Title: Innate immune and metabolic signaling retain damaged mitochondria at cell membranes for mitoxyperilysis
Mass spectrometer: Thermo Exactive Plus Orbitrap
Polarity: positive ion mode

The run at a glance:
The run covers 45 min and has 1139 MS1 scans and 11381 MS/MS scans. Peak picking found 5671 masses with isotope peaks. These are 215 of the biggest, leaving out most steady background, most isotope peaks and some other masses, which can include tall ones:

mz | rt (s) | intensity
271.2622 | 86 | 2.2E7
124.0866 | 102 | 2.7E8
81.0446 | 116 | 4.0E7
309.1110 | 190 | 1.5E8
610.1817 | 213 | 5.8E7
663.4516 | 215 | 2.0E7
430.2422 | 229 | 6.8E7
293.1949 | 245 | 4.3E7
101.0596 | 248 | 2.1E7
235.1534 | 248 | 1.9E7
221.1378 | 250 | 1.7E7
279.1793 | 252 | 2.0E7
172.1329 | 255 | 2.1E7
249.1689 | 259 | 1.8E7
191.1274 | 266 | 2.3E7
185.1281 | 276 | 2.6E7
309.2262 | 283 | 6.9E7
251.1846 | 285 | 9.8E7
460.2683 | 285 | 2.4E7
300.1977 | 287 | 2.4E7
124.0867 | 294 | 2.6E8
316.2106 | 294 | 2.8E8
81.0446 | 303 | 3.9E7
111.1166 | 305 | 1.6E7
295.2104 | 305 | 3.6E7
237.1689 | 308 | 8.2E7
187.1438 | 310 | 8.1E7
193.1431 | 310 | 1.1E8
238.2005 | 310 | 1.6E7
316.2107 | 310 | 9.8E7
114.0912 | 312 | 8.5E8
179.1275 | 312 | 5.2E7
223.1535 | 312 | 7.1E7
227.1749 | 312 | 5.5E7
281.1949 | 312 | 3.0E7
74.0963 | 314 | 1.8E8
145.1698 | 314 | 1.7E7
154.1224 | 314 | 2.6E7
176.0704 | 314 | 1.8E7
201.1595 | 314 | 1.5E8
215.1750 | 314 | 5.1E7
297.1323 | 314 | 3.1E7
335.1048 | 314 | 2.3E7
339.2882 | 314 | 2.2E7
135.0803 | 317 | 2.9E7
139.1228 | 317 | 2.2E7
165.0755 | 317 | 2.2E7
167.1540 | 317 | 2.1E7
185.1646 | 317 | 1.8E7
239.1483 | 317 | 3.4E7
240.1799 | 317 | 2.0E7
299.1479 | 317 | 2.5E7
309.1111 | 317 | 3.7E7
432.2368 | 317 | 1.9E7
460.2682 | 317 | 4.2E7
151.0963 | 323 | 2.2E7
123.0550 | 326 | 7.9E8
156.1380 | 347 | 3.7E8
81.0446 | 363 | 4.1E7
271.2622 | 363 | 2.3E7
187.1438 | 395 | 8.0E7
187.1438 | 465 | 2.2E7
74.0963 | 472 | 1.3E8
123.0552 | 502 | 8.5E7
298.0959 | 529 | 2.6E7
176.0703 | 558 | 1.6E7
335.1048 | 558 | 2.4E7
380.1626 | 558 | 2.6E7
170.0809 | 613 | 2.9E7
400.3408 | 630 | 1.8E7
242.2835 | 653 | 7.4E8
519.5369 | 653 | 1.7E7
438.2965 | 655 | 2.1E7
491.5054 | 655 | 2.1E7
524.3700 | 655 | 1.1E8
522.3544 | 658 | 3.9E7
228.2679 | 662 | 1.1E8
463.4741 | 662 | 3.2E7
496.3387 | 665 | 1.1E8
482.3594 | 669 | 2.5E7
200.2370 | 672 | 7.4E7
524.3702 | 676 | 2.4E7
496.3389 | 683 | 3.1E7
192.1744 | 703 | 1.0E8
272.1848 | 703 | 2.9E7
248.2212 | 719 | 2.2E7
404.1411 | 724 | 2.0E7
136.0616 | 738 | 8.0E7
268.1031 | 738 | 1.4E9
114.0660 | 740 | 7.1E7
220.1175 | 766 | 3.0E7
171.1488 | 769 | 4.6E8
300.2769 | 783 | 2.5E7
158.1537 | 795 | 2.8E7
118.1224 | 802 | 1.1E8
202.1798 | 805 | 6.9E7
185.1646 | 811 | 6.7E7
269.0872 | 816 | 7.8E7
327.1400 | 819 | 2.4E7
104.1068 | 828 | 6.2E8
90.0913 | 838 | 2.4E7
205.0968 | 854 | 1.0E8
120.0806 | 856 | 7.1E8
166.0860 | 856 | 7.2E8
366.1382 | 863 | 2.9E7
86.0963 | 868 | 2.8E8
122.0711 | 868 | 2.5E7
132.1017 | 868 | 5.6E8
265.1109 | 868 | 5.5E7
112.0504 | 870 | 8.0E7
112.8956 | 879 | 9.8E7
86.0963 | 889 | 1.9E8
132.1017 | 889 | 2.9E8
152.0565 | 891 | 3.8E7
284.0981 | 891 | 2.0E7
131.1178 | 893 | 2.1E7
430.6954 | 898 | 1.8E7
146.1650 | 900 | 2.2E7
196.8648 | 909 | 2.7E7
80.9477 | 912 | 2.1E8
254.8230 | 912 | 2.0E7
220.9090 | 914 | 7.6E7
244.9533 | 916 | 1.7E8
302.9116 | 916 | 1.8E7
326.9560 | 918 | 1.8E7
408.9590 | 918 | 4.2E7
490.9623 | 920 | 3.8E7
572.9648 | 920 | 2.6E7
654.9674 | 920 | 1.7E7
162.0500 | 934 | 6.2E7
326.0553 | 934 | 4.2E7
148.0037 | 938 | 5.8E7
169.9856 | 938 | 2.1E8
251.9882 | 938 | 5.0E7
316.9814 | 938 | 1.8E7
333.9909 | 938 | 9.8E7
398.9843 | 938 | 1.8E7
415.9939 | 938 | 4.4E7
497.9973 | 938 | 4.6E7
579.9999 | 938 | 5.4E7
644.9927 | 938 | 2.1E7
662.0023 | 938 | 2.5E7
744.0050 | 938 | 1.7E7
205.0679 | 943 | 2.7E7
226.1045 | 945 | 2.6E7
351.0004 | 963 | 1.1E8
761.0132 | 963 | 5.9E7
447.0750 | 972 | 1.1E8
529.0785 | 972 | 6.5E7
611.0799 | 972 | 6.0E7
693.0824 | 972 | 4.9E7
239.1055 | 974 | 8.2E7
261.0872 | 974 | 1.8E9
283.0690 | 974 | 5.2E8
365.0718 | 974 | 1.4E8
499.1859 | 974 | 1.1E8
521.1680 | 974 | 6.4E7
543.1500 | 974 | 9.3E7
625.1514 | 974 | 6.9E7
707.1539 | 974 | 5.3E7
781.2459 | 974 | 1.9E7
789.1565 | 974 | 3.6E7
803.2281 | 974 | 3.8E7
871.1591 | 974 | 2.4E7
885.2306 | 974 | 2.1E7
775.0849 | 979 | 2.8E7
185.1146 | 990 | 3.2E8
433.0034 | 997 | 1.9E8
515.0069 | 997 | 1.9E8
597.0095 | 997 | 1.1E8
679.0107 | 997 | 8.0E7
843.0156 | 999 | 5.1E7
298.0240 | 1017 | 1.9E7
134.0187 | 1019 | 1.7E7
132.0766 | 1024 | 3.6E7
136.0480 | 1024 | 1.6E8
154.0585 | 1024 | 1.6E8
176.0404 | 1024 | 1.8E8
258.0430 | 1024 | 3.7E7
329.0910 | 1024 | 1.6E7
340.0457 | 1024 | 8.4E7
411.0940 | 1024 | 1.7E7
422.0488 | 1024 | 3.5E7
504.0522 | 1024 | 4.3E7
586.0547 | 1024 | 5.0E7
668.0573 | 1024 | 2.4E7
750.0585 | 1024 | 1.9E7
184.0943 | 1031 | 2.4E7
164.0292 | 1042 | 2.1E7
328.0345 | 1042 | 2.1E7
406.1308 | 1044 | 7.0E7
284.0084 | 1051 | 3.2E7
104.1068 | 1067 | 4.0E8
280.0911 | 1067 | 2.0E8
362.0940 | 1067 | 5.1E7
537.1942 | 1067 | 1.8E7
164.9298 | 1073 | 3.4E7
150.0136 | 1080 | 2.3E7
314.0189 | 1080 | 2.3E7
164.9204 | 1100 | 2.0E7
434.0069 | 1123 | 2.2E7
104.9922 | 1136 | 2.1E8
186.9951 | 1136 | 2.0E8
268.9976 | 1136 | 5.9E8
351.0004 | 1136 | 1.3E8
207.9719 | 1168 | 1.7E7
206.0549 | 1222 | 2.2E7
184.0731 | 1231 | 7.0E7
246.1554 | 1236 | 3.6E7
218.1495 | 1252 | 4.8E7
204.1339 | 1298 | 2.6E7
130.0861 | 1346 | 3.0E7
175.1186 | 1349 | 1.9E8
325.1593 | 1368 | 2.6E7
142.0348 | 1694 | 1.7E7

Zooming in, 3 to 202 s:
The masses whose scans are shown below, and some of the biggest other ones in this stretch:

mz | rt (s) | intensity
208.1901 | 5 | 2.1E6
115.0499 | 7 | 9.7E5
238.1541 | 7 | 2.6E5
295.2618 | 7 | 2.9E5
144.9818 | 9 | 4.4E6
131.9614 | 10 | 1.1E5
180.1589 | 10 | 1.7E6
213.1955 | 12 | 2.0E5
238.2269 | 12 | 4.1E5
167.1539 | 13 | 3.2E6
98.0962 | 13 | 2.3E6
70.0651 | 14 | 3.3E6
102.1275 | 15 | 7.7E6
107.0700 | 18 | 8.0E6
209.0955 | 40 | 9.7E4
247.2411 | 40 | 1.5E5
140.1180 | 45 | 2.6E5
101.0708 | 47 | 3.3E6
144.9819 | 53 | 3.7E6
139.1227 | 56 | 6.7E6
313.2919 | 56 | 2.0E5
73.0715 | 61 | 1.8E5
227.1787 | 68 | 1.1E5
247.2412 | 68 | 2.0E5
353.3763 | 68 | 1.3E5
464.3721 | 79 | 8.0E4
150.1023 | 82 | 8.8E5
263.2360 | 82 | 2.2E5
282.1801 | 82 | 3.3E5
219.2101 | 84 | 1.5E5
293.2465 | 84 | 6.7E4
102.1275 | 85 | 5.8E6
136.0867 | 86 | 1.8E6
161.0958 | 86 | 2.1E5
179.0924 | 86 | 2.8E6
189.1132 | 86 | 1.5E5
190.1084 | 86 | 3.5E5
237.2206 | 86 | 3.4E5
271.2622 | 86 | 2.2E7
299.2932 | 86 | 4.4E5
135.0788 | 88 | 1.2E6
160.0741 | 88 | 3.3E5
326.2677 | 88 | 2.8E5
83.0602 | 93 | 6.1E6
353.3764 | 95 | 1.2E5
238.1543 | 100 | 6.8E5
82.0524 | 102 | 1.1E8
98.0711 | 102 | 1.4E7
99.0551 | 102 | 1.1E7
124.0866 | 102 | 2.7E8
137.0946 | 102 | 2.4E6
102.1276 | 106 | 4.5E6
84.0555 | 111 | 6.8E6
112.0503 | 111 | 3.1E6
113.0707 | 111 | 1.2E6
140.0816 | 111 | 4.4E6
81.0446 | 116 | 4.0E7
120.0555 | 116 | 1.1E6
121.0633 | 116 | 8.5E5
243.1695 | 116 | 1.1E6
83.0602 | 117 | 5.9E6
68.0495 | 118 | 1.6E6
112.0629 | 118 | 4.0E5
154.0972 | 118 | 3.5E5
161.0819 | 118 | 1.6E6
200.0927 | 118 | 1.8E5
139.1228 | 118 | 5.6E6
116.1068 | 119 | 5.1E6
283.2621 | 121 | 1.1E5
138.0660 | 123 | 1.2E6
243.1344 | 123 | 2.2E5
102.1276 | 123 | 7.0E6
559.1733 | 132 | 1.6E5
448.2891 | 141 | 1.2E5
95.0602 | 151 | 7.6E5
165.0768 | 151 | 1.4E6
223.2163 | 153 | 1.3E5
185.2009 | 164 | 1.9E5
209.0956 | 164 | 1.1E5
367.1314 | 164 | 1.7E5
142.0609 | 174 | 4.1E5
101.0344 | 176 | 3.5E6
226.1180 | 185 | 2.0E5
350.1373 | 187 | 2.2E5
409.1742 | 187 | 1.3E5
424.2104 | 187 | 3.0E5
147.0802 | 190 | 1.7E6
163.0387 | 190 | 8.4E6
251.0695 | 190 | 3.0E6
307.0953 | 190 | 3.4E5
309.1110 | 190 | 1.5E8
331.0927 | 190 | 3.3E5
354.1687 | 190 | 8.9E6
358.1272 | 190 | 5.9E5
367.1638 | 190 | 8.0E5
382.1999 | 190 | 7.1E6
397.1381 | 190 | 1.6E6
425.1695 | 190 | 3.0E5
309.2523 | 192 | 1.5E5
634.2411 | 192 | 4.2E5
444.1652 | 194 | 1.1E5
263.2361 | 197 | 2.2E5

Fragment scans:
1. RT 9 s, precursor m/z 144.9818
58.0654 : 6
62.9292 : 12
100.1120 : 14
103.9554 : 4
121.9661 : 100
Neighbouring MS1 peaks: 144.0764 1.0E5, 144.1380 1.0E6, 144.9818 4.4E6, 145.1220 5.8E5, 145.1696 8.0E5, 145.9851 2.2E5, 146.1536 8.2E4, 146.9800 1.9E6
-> Unassigned.

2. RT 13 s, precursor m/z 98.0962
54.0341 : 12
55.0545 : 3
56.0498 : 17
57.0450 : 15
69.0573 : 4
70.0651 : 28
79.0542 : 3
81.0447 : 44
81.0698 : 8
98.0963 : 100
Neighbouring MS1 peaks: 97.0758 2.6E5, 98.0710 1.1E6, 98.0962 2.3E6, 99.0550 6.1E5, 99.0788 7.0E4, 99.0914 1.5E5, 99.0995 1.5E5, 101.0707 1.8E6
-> Ion C6H12N+, likely [M+H]+ of C6H11N; structure open.
Peak formulas, by exact mass:
- 54.0341 C3H4N+ (loss of C3H8)
- 55.0545 C4H7+ (loss of C2H5N)
- 56.0498 C3H6N+ (loss of C3H6)
- 70.0651 C4H8N+ (loss of C2H4)
- 81.0698 C6H9+ (loss of NH3)
- 98.0963 C6H12N+ (precursor)

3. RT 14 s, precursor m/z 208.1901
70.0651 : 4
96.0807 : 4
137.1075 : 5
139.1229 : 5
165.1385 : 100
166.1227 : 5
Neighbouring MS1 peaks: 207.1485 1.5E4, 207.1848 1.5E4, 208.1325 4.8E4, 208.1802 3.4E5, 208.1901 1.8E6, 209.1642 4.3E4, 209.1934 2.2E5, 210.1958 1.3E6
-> No annotation.

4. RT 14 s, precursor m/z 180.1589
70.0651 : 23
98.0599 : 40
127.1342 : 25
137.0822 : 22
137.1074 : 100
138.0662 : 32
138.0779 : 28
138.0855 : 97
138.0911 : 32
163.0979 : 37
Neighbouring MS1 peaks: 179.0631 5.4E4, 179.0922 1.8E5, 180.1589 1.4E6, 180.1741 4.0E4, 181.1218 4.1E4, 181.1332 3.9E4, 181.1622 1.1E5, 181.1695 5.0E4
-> No confident match or formula.

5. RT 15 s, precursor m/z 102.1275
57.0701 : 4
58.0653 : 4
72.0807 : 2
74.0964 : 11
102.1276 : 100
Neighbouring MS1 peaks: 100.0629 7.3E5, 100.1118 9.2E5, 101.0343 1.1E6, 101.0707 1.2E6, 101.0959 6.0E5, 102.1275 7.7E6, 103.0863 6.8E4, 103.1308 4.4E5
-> Ion C6H16N+, likely [M+H]+ of C6H15N; structure open. Likely class: Organonitrogen compounds.
Peak formulas, by exact mass:
- 57.0701 C4H9+ (loss of C2H7N)
- 58.0653 C3H8N+ (loss of C3H8)
- 72.0807 C4H10N+ (loss of C2H6)
- 74.0964 C4H12N+ (loss of C2H4)
- 102.1276 C6H16N+ (precursor)
Possible structures for C6H15N [M+H]+ (probability):
- Triethylamine, CCN(CC)CC (0.44)
- not listed (0.56)

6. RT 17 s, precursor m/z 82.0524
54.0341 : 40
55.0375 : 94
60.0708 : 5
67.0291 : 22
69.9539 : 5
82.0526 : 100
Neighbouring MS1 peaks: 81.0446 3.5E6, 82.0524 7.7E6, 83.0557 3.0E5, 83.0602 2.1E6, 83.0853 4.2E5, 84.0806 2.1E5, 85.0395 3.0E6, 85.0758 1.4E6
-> Fragments with one fitting formula: 67.0291 C3H3N2+, 54.0341 C3H4N+.

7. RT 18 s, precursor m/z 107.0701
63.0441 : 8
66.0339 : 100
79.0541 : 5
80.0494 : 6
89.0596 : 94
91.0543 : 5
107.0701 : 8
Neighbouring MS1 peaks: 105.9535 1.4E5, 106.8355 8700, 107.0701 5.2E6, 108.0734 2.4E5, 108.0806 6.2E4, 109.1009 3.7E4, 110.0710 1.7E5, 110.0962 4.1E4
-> Ion formula C4H11O3+; adduct and structure open.

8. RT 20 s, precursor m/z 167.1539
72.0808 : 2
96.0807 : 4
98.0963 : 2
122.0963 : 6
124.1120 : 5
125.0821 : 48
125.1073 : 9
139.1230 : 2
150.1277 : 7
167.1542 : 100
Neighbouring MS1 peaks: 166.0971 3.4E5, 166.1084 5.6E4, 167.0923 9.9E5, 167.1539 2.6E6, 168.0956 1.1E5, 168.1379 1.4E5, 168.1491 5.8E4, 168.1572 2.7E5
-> Tentative composition C10H19N2+.

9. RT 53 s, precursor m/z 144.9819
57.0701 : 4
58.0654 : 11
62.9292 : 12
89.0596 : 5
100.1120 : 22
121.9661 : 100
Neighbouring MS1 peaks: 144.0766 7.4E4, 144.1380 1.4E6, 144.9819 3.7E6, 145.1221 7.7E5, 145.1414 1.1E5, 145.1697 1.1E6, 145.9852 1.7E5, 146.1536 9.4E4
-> No annotation.

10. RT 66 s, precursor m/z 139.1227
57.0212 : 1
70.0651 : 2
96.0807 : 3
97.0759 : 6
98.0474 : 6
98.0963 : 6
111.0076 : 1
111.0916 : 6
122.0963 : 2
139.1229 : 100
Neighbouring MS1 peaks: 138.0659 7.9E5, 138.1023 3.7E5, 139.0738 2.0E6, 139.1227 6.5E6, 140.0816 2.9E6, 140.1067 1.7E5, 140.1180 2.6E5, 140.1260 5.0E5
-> Ion formula C8H15N2+; adduct and structure open.
Peak formulas, by exact mass:
- 70.0651 C4H8N+ (loss of C4H7N)
- 96.0807 C6H10N+ (loss of C2H5N)
- 97.0759 C5H9N2+ (loss of C3H6)
- 98.0963 C6H12N+ (loss of C2H3N)
- 111.0916 C6H11N2+ (loss of C2H4)
- 122.0963 C8H12N+ (loss of NH3)
- 139.1229 C8H15N2+ (precursor)

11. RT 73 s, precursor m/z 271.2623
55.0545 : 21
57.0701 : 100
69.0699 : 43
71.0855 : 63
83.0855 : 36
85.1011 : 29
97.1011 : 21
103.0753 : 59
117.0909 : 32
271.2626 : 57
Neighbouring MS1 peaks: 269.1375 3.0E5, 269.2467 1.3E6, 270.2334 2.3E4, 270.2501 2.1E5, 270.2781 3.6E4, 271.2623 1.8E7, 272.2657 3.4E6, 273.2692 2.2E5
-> Ion C17H35O2+, likely [M+H]+ of C17H34O2; structure open. Likely class: Fatty Acyls.
Peak formulas, by exact mass:
- 55.0545 C4H7+
- 57.0701 C4H9+
- 69.0699 C5H9+
- 71.0855 C5H11+
- 83.0855 C6H11+
- 85.1011 C6H13+
- 97.1011 C7H13+
- 103.0753 C5H11O2+
- 117.0909 C6H13O2+
- 271.2626 C17H35O2+ (precursor)
Possible structures for C17H34O2 [M+H]+ (probability):
- Methyl hexadecanoate, CCCCCCCCCCCCCCCC(=O)OC (0.19)
- not listed (0.81)

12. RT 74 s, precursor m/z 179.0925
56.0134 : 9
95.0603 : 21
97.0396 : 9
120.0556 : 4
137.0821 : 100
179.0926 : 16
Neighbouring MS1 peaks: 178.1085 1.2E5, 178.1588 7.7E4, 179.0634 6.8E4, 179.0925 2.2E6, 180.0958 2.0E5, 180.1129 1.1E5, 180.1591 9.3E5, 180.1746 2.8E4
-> Ion formula C8H11N4O+; adduct and structure open.
Peak formulas, by exact mass:
- 56.0134 C2H2NO+
- 95.0603 C5H7N2+ (loss of C3H4N2O)
- 97.0396 C4H5N2O+ (loss of C4H6N2)
- 120.0556 C6H6N3+ (loss of C2H5NO)
- 137.0821 C6H9N4+ (loss of C2H2O)
- 179.0926 C8H11N4O+ (precursor)

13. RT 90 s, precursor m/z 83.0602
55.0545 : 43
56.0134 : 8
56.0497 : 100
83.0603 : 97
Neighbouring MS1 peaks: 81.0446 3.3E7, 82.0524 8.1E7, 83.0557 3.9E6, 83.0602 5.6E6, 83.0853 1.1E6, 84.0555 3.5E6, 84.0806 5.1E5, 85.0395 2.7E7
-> Ion C4H7N2+, likely [M+H]+ of C4H6N2; structure open.
Peak formulas, by exact mass:
- 56.0497 C3H6N+ (loss of HCN)
- 83.0603 C4H7N2+ (precursor)
Possible structures for C4H6N2 [M+H]+ (probability):
- Fomepizole, Cc1cn[nH]c1 (0.19)
- 4-methylimidazole, Cc1cnc[nH]1 (0.05)
- N-methylpyrazole, Cn1cccn1 (0.04)
- 5-methyl-1H-pyrazole, Cc1ccn[nH]1 (0.03)
- 1-Methylimidazole, Cn1ccnc1 (0.03)
- not listed (0.66)

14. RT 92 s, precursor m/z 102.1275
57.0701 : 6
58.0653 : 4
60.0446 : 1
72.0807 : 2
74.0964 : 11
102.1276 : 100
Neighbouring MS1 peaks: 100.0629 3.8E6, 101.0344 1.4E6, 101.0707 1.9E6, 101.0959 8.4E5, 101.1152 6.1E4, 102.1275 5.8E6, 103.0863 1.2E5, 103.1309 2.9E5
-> Ion C6H16N+, likely [M+H]+ of C6H15N; structure open.
Peak formulas, by exact mass:
- 57.0701 C4H9+ (loss of C2H7N)
- 58.0653 C3H8N+ (loss of C3H8)
- 72.0807 C4H10N+ (loss of C2H6)
- 74.0964 C4H12N+ (loss of C2H4)
- 102.1276 C6H16N+ (precursor)
Possible structures for C6H15N [M+H]+ (probability):
- Triethylamine, CCN(CC)CC (0.41)
- hexylamine, CCCCCCN (0.10)
- methanidyl(pentan-2-yl)azanium, [CH2-][NH2+]C(C)CCC (0.08)
- not listed (0.41)

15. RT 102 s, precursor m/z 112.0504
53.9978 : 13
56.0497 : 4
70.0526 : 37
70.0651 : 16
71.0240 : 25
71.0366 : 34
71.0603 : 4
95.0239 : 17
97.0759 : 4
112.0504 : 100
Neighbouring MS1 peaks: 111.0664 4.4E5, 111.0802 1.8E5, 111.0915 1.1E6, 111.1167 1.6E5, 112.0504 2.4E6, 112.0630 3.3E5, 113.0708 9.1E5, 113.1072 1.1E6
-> Tentative composition C4H6N3O+.
Peak formulas, by exact mass:
- 53.9978 C2NO+ (loss of C2H6N2)
- 56.0497 C3H6N+ (loss of CN2O)
- 71.0240 C2H3N2O+ (loss of C2H3N)
- 95.0239 C4H3N2O+ (loss of NH3)
- 112.0504 C4H6N3O+ (precursor)

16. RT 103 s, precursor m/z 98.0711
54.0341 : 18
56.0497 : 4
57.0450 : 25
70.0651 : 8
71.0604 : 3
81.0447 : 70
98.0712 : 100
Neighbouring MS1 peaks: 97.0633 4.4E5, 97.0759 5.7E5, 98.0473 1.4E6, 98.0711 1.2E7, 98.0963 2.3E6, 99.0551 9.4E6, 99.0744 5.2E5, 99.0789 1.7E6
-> Ion formula C4H8N3+; adduct and structure open.
Peak formulas, by exact mass:
- 54.0341 C3H4N+ (loss of CH4N2)
- 56.0497 C3H6N+ (loss of CH2N2)
- 57.0450 C2H5N2+ (loss of C2H3N)
- 71.0604 C3H7N2+ (loss of HCN)
- 81.0447 C4H5N2+ (loss of NH3)
- 98.0712 C4H8N3+ (precursor)

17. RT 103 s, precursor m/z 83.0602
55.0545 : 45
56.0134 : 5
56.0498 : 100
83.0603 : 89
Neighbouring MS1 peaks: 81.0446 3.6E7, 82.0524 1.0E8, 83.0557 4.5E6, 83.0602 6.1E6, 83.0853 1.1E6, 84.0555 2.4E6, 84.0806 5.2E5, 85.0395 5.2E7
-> Ion C4H7N2+, likely [M+H]+ of C4H6N2; structure open.
Peak formulas, by exact mass:
- 56.0498 C3H6N+ (loss of HCN)
- 83.0603 C4H7N2+ (precursor)
Possible structures for C4H6N2 [M+H]+ (probability):
- Fomepizole, Cc1cn[nH]c1 (0.19)
- 4-methylimidazole, Cc1cnc[nH]1 (0.05)
- N-methylpyrazole, Cn1cccn1 (0.04)
- 5-methyl-1H-pyrazole, Cc1ccn[nH]1 (0.03)
- 1-Methylimidazole, Cn1ccnc1 (0.03)
- not listed (0.66)

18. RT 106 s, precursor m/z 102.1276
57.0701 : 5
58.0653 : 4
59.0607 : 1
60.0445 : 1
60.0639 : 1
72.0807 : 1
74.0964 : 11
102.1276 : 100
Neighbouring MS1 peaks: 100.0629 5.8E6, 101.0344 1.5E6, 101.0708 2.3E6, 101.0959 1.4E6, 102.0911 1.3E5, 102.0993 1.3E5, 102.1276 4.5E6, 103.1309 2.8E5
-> Ion C6H16N+, likely [M+H]+ of C6H15N; structure open. Likely class: Organonitrogen compounds.
Peak formulas, by exact mass:
- 57.0701 C4H9+ (loss of C2H7N)
- 58.0653 C3H8N+ (loss of C3H8)
- 72.0807 C4H10N+ (loss of C2H6)
- 74.0964 C4H12N+ (loss of C2H4)
- 102.1276 C6H16N+ (precursor)
Possible structures for C6H15N [M+H]+ (probability):
- Triethylamine, CCN(CC)CC (0.45)
- not listed (0.55)

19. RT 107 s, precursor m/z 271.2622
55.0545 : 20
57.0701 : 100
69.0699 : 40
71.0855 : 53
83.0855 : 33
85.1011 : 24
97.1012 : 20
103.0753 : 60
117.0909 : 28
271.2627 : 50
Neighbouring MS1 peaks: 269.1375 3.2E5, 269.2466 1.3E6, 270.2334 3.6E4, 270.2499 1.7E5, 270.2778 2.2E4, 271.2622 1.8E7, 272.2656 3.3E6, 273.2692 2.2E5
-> Ion C17H35O2+, likely [M+H]+ of C17H34O2; structure open. Likely class: Fatty Acyls.
Peak formulas, by exact mass:
- 55.0545 C4H7+
- 57.0701 C4H9+
- 69.0699 C5H9+
- 71.0855 C5H11+
- 83.0855 C6H11+
- 85.1011 C6H13+
- 97.1012 C7H13+
- 103.0753 C5H11O2+
- 117.0909 C6H13O2+
- 271.2627 C17H35O2+ (precursor)
Possible structures for C17H34O2 [M+H]+ (probability):
- Methyl hexadecanoate, CCCCCCCCCCCCCCCC(=O)OC (0.19)
- not listed (0.81)

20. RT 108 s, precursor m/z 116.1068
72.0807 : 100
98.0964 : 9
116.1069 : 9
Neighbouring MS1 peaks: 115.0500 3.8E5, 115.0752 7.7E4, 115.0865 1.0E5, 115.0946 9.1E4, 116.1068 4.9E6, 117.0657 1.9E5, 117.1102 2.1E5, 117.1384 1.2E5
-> Ion formula C6H14NO+; adduct and structure open.
Peak formulas, by exact mass:
- 72.0807 C4H10N+ (loss of C2H4O)
- 98.0964 C6H12N+ (loss of H2O)
- 116.1069 C6H14NO+ (precursor)

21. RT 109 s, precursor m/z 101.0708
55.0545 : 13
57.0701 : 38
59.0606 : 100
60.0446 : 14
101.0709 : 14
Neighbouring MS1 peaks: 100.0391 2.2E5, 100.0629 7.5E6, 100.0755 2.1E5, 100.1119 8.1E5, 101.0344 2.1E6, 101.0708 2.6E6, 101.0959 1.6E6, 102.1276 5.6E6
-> Ion C4H9N2O+, likely [M+H]+ of C4H8N2O; structure open. The spectrum may be mixed.
Peak formulas, by exact mass:
- 59.0606 C2H7N2+ (loss of C2H2O)
- 60.0446 C2H6NO+ (loss of C2H3N)
- 101.0709 C4H9N2O+ (precursor)

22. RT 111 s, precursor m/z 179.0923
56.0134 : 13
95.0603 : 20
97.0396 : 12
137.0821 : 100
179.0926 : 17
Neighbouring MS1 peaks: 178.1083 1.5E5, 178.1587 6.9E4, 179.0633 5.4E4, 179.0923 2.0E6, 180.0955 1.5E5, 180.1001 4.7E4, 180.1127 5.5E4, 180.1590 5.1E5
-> Ion formula C8H11N4O+; adduct and structure open.
Peak formulas, by exact mass:
- 56.0134 C2H2NO+
- 95.0603 C5H7N2+ (loss of C3H4N2O)
- 97.0396 C4H5N2O+ (loss of C4H6N2)
- 137.0821 C6H9N4+ (loss of C2H2O)
- 179.0926 C8H11N4O+ (precursor)

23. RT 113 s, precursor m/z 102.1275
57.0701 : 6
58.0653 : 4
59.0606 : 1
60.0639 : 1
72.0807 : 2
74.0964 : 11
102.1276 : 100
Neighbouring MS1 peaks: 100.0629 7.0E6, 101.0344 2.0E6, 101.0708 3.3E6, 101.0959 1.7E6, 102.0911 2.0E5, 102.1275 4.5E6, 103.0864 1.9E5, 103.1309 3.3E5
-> Ion C6H16N+, likely [M+H]+ of C6H15N; structure open. Likely class: Organonitrogen compounds.
Peak formulas, by exact mass:
- 57.0701 C4H9+ (loss of C2H7N)
- 58.0653 C3H8N+ (loss of C3H8)
- 72.0807 C4H10N+ (loss of C2H6)
- 74.0964 C4H12N+ (loss of C2H4)
- 102.1276 C6H16N+ (precursor)
Possible structures for C6H15N [M+H]+ (probability):
- Triethylamine, CCN(CC)CC (0.45)
- not listed (0.55)

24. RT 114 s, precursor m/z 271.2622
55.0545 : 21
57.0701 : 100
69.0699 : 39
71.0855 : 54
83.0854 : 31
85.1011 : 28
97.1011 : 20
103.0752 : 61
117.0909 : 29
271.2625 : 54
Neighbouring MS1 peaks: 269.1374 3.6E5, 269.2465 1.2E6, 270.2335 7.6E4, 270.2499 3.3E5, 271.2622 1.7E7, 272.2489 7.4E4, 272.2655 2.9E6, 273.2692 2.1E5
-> Ion C17H35O2+, likely [M+H]+ of C17H34O2; structure open.
Peak formulas, by exact mass:
- 55.0545 C4H7+
- 57.0701 C4H9+
- 69.0699 C5H9+
- 71.0855 C5H11+
- 83.0854 C6H11+
- 85.1011 C6H13+
- 97.1011 C7H13+
- 103.0752 C5H11O2+
- 117.0909 C6H13O2+
- 271.2625 C17H35O2+ (precursor)
Possible structures for C17H34O2 [M+H]+ (probability):
- Methyl hexadecanoate, CCCCCCCCCCCCCCCC(=O)OC (0.19)
- not listed (0.81)

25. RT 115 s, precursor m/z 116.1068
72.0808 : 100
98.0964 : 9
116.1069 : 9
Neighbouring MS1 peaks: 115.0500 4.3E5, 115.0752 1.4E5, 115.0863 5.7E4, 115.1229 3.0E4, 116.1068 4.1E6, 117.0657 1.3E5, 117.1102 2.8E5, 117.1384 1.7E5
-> Ion formula C6H14NO+; adduct and structure open.
Peak formulas, by exact mass:
- 72.0808 C4H10N+ (loss of C2H4O)
- 98.0964 C6H12N+ (loss of H2O)
- 116.1069 C6H14NO+ (precursor)

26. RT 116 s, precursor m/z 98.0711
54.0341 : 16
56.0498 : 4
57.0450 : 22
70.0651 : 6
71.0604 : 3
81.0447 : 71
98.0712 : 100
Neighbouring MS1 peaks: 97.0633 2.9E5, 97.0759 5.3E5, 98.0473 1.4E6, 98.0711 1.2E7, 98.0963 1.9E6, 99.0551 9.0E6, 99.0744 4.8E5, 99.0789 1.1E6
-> Ion formula C4H8N3+; adduct and structure open.
Peak formulas, by exact mass:
- 54.0341 C3H4N+ (loss of CH4N2)
- 56.0498 C3H6N+ (loss of CH2N2)
- 57.0450 C2H5N2+ (loss of C2H3N)
- 71.0604 C3H7N2+ (loss of HCN)
- 81.0447 C4H5N2+ (loss of NH3)
- 98.0712 C4H8N3+ (precursor)

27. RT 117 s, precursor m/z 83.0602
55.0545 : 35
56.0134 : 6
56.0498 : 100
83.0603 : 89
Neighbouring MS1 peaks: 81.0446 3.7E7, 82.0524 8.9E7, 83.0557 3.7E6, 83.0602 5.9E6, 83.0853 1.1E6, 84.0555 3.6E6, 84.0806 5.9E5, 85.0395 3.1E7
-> Ion C4H7N2+, likely [M+H]+ of C4H6N2; structure open.
Peak formulas, by exact mass:
- 56.0498 C3H6N+ (loss of HCN)
- 83.0603 C4H7N2+ (precursor)
Possible structures for C4H6N2 [M+H]+ (probability):
- Fomepizole, Cc1cn[nH]c1 (0.33)
- 2-Methylimidazole, Cc1ncc[nH]1 (0.05)
- 4-methylimidazole, Cc1cnc[nH]1 (0.04)
- not listed (0.58)

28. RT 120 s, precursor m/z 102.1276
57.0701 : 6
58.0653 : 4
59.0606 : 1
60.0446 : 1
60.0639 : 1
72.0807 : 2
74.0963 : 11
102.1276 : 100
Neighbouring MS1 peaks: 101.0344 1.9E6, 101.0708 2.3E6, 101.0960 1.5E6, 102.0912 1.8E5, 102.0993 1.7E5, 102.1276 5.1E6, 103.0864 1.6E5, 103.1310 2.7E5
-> Ion C6H16N+, likely [M+H]+ of C6H15N; structure open. Likely class: Organonitrogen compounds.
Peak formulas, by exact mass:
- 57.0701 C4H9+ (loss of C2H7N)
- 58.0653 C3H8N+ (loss of C3H8)
- 72.0807 C4H10N+ (loss of C2H6)
- 74.0963 C4H12N+ (loss of C2H4)
- 102.1276 C6H16N+ (precursor)
Possible structures for C6H15N [M+H]+ (probability):
- Triethylamine, CCN(CC)CC (0.45)
- not listed (0.55)

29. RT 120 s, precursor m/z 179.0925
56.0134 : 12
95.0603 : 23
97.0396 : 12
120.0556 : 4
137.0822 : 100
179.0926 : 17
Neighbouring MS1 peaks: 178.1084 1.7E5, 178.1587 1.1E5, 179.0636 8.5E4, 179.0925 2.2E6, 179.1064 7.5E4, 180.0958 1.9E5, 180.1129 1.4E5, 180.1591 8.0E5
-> Ion formula C8H11N4O+; adduct and structure open.
Peak formulas, by exact mass:
- 56.0134 C2H2NO+
- 95.0603 C5H7N2+ (loss of C3H4N2O)
- 97.0396 C4H5N2O+ (loss of C4H6N2)
- 120.0556 C6H6N3+ (loss of C2H5NO)
- 137.0822 C6H9N4+ (loss of C2H2O)
- 179.0926 C8H11N4O+ (precursor)

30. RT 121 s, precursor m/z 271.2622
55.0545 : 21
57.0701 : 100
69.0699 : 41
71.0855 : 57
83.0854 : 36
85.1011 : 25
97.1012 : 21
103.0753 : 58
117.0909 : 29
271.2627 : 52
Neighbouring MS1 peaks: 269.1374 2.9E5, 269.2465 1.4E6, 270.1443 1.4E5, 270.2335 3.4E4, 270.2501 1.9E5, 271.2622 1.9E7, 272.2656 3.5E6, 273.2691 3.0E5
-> Ion C17H35O2+, likely [M+H]+ of C17H34O2; structure open.
Peak formulas, by exact mass:
- 55.0545 C4H7+
- 57.0701 C4H9+
- 69.0699 C5H9+
- 71.0855 C5H11+
- 83.0854 C6H11+
- 85.1011 C6H13+
- 97.1012 C7H13+
- 103.0753 C5H11O2+
- 117.0909 C6H13O2+
- 271.2627 C17H35O2+ (precursor)
Possible structures for C17H34O2 [M+H]+ (probability):
- Methyl hexadecanoate, CCCCCCCCCCCCCCCC(=O)OC (0.19)
- not listed (0.81)

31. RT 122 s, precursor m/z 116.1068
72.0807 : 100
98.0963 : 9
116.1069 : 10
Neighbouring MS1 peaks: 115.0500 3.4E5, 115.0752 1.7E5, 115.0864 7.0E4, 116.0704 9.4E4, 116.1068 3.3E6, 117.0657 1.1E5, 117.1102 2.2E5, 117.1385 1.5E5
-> Ion formula C6H14NO+; adduct and structure open.
Peak formulas, by exact mass:
- 72.0807 C4H10N+ (loss of C2H4O)
- 98.0963 C6H12N+ (loss of H2O)
- 116.1069 C6H14NO+ (precursor)

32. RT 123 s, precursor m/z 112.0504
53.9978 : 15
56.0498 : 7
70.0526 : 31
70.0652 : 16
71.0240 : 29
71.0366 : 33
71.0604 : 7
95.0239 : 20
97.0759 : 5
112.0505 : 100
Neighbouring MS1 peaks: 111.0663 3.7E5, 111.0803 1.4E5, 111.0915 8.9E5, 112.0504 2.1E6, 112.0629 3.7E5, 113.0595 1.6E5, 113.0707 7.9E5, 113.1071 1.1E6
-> Tentative composition C4H6N3O+.
Peak formulas, by exact mass:
- 53.9978 C2NO+ (loss of C2H6N2)
- 56.0498 C3H6N+ (loss of CN2O)
- 71.0240 C2H3N2O+ (loss of C2H3N)
- 95.0239 C4H3N2O+ (loss of NH3)
- 112.0505 C4H6N3O+ (precursor)

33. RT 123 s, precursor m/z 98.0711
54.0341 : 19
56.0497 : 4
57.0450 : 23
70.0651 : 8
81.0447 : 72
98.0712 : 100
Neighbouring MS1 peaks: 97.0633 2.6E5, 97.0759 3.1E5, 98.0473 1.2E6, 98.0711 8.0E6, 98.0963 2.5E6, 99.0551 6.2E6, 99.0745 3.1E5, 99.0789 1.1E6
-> Ion formula C4H8N3+; adduct and structure open.
Peak formulas, by exact mass:
- 54.0341 C3H4N+ (loss of CH4N2)
- 56.0497 C3H6N+ (loss of CH2N2)
- 57.0450 C2H5N2+ (loss of C2H3N)
- 81.0447 C4H5N2+ (loss of NH3)
- 98.0712 C4H8N3+ (precursor)

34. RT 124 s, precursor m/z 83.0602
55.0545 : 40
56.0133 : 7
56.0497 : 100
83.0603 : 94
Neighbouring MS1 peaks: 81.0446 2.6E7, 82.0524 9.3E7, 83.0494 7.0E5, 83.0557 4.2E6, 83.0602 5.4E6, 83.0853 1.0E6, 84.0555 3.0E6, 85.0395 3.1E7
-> Ion C4H7N2+, likely [M+H]+ of C4H6N2; structure open.
Peak formulas, by exact mass:
- 56.0497 C3H6N+ (loss of HCN)
- 83.0603 C4H7N2+ (precursor)
Possible structures for C4H6N2 [M+H]+ (probability):
- Fomepizole, Cc1cn[nH]c1 (0.22)
- 4-methylimidazole, Cc1cnc[nH]1 (0.04)
- not listed (0.74)

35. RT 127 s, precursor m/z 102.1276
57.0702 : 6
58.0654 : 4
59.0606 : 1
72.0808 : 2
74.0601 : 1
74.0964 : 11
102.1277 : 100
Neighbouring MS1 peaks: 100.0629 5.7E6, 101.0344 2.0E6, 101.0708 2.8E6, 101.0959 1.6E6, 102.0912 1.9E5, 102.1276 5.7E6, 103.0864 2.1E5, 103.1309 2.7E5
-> Ion C6H16N+, likely [M+H]+ of C6H15N; structure open.
Peak formulas, by exact mass:
- 57.0702 C4H9+ (loss of C2H7N)
- 58.0654 C3H8N+ (loss of C3H8)
- 72.0808 C4H10N+ (loss of C2H6)
- 74.0964 C4H12N+ (loss of C2H4)
- 102.1277 C6H16N+ (precursor)
Possible structures for C6H15N [M+H]+ (probability):
- Triethylamine, CCN(CC)CC (0.45)
- not listed (0.55)

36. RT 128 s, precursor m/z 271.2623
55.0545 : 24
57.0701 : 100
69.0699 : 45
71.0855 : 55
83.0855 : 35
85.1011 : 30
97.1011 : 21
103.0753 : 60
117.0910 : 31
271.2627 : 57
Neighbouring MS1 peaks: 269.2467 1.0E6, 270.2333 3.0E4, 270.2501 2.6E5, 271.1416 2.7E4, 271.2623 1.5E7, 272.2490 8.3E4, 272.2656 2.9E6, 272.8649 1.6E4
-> Ion C17H35O2+, likely [M+H]+ of C17H34O2; structure open. Likely class: Fatty Acyls.
Peak formulas, by exact mass:
- 55.0545 C4H7+
- 57.0701 C4H9+
- 69.0699 C5H9+
- 71.0855 C5H11+
- 83.0855 C6H11+
- 85.1011 C6H13+
- 97.1011 C7H13+
- 103.0753 C5H11O2+
- 117.0910 C6H13O2+
- 271.2627 C17H35O2+ (precursor)
Possible structures for C17H34O2 [M+H]+ (probability):
- Methyl hexadecanoate, CCCCCCCCCCCCCCCC(=O)OC (0.19)
- not listed (0.81)

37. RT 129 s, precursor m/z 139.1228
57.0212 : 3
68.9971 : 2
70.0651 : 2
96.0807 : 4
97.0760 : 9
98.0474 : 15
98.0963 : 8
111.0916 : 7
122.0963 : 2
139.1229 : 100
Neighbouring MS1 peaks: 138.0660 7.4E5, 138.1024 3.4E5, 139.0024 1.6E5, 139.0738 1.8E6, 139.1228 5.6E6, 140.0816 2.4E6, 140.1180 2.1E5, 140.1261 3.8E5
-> Ion formula C8H15N2+; adduct and structure open.
Peak formulas, by exact mass:
- 70.0651 C4H8N+ (loss of C4H7N)
- 96.0807 C6H10N+ (loss of C2H5N)
- 97.0760 C5H9N2+ (loss of C3H6)
- 98.0963 C6H12N+ (loss of C2H3N)
- 111.0916 C6H11N2+ (loss of C2H4)
- 122.0963 C8H12N+ (loss of NH3)
- 139.1229 C8H15N2+ (precursor)

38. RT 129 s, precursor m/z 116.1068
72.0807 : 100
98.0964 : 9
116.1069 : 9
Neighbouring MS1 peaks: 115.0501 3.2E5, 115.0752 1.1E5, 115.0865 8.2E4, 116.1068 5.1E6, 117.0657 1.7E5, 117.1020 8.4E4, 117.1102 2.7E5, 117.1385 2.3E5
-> Ion formula C6H14NO+; adduct and structure open.
Peak formulas, by exact mass:
- 72.0807 C4H10N+ (loss of C2H4O)
- 98.0964 C6H12N+ (loss of H2O)
- 116.1069 C6H14NO+ (precursor)

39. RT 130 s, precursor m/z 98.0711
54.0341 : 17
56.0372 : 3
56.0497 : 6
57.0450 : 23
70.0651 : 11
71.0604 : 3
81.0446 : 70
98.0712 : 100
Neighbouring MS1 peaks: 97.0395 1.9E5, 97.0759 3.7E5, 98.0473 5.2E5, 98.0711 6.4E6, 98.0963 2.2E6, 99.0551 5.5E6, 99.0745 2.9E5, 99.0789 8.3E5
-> Ion formula C4H8N3+; adduct and structure open.
Peak formulas, by exact mass:
- 54.0341 C3H4N+ (loss of CH4N2)
- 56.0497 C3H6N+ (loss of CH2N2)
- 57.0450 C2H5N2+ (loss of C2H3N)
- 71.0604 C3H7N2+ (loss of HCN)
- 81.0446 C4H5N2+ (loss of NH3)
- 98.0712 C4H8N3+ (precursor)

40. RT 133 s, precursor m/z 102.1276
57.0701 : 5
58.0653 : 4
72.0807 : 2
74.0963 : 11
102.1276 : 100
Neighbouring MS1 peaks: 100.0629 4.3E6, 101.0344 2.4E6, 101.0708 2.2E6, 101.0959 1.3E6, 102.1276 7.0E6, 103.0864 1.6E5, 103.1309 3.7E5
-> Ion C6H16N+, likely [M+H]+ of C6H15N; structure open. Likely class: Organonitrogen compounds.
Peak formulas, by exact mass:
- 57.0701 C4H9+ (loss of C2H7N)
- 58.0653 C3H8N+ (loss of C3H8)
- 72.0807 C4H10N+ (loss of C2H6)
- 74.0963 C4H12N+ (loss of C2H4)
- 102.1276 C6H16N+ (precursor)
Possible structures for C6H15N [M+H]+ (probability):
- Triethylamine, CCN(CC)CC (0.41)
- hexylamine, CCCCCCN (0.11)
- methanidyl(pentan-2-yl)azanium, [CH2-][NH2+]C(C)CCC (0.07)
- not listed (0.41)

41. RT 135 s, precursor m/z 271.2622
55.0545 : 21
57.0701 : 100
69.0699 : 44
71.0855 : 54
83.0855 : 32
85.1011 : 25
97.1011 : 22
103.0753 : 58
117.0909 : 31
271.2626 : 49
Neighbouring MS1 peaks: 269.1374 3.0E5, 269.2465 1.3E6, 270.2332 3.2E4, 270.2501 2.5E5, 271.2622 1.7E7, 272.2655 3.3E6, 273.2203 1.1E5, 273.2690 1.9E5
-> Ion C17H35O2+, likely [M+H]+ of C17H34O2; structure open. Likely class: Fatty Acyls.
Peak formulas, by exact mass:
- 55.0545 C4H7+
- 57.0701 C4H9+
- 69.0699 C5H9+
- 71.0855 C5H11+
- 83.0855 C6H11+
- 85.1011 C6H13+
- 97.1011 C7H13+
- 103.0753 C5H11O2+
- 117.0909 C6H13O2+
- 271.2626 C17H35O2+ (precursor)
Possible structures for C17H34O2 [M+H]+ (probability):
- Methyl hexadecanoate, CCCCCCCCCCCCCCCC(=O)OC (0.19)
- not listed (0.81)

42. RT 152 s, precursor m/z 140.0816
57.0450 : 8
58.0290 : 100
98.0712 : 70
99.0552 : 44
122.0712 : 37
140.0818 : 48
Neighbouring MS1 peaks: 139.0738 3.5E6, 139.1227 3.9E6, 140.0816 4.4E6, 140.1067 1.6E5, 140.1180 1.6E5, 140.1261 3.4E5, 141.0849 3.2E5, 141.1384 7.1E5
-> Ion formula C6H10N3O+; adduct and structure open.
Peak formulas, by exact mass:
- 57.0450 C2H5N2+ (loss of C4H5NO)
- 58.0290 C2H4NO+ (loss of C4H6N2)
- 98.0712 C4H8N3+ (loss of C2H2O)
- 99.0552 C4H7N2O+ (loss of C2H3N)
- 122.0712 C6H8N3+ (loss of H2O)
- 140.0818 C6H10N3O+ (precursor)

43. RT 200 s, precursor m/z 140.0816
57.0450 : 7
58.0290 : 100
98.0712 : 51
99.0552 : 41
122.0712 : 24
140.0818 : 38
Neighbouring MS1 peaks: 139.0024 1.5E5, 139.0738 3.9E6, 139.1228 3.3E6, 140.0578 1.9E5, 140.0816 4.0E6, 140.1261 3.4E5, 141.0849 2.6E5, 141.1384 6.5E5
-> Ion formula C6H10N3O+; adduct and structure open.
Peak formulas, by exact mass:
- 57.0450 C2H5N2+ (loss of C4H5NO)
- 58.0290 C2H4NO+ (loss of C4H6N2)
- 98.0712 C4H8N3+ (loss of C2H2O)
- 99.0552 C4H7N2O+ (loss of C2H3N)
- 122.0712 C6H8N3+ (loss of H2O)
- 140.0818 C6H10N3O+ (precursor)

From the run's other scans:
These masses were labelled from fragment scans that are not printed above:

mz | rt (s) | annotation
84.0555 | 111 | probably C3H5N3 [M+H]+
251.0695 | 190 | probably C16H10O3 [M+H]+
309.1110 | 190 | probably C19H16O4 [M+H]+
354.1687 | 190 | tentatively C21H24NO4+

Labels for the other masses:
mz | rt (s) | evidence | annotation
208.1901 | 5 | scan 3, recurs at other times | unknown (perhaps background, or a peak's tail)
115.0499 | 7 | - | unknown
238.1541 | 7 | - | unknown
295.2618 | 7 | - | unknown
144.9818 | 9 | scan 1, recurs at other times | unknown (perhaps background, or a peak's tail)
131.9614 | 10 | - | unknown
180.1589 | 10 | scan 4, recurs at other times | unknown (perhaps background, or a peak's tail)
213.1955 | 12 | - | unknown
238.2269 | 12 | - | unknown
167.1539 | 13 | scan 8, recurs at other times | tentatively C10H19N2+ (perhaps background, or a peak's tail)
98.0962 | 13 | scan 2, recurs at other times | probably C6H11N [M+H]+ (perhaps background, or a peak's tail)
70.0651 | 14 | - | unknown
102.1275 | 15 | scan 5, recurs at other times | probably C6H15N [M+H]+ (perhaps background, or a peak's tail)
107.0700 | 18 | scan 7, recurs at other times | probably C4H11O3+ (perhaps background, or a peak's tail)
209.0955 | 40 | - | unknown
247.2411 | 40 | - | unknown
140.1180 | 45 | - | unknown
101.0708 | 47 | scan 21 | probably C4H8N2O [M+H]+ (the spectrum may be mixed)
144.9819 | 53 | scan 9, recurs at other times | unknown (perhaps background, or a peak's tail)
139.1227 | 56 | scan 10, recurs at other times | C8H15N2+ (perhaps background, or a peak's tail)
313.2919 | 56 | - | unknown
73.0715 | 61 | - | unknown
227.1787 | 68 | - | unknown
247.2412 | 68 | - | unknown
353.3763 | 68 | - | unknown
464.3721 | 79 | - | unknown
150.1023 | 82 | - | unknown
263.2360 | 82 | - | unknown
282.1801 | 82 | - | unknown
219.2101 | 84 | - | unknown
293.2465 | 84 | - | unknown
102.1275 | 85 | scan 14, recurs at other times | probably C6H15N [M+H]+ (perhaps background, or a peak's tail)
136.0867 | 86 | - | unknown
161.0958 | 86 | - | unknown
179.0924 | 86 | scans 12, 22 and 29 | C8H11N4O+
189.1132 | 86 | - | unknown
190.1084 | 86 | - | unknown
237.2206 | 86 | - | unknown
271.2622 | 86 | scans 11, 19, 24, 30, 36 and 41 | probably C17H34O2 [M+H]+
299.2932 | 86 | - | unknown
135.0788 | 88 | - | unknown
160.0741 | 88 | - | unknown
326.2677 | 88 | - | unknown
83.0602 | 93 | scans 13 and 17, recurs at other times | probably C4H6N2 [M+H]+ (perhaps background, or a peak's tail)
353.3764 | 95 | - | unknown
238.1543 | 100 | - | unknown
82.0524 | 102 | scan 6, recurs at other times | unknown (perhaps background, or a peak's tail)
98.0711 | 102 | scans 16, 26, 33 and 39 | C4H8N3+
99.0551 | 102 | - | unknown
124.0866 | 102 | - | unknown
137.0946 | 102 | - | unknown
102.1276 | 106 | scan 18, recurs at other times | probably C6H15N [M+H]+ (perhaps background, or a peak's tail)
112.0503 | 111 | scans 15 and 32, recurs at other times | tentatively C4H6N3O+ (perhaps background, or a peak's tail)
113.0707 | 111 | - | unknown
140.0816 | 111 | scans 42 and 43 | C6H10N3O+
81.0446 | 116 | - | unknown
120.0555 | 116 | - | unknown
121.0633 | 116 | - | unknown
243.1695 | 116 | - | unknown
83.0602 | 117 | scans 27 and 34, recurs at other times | probably C4H6N2 [M+H]+ (perhaps background, or a peak's tail)
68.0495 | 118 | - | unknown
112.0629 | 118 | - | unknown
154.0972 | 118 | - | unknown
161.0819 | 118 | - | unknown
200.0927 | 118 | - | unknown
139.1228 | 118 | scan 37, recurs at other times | C8H15N2+ (perhaps background, or a peak's tail)
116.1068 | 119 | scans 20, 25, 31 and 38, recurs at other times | C6H14NO+ (perhaps background, or a peak's tail)
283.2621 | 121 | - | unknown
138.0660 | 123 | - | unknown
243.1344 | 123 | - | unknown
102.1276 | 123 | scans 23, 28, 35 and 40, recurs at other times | probably C6H15N [M+H]+ (perhaps background, or a peak's tail)
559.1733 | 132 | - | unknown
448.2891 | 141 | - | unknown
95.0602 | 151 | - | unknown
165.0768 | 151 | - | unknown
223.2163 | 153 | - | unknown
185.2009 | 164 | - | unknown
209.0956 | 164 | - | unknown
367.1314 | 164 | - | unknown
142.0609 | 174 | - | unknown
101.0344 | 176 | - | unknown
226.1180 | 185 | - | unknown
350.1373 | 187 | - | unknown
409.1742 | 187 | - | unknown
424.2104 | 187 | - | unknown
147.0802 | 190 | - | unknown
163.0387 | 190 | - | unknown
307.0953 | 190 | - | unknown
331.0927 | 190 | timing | probably [M+Na]+ of the molecule that gives 309.1110 (C19H16O4)
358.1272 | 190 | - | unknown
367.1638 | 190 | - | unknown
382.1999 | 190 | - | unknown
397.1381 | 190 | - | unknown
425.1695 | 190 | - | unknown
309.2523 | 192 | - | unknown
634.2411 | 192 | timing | probably [2M+NH4]+ of the molecule that gives 309.1110 (C19H16O4)
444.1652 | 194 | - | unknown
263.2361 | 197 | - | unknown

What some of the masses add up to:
- At 190 s, 3 masses probably come from one molecule, C19H16O4: 309.1110 [M+H]+, 331.0927 [M+Na]+ and 634.2411 [2M+NH4]+.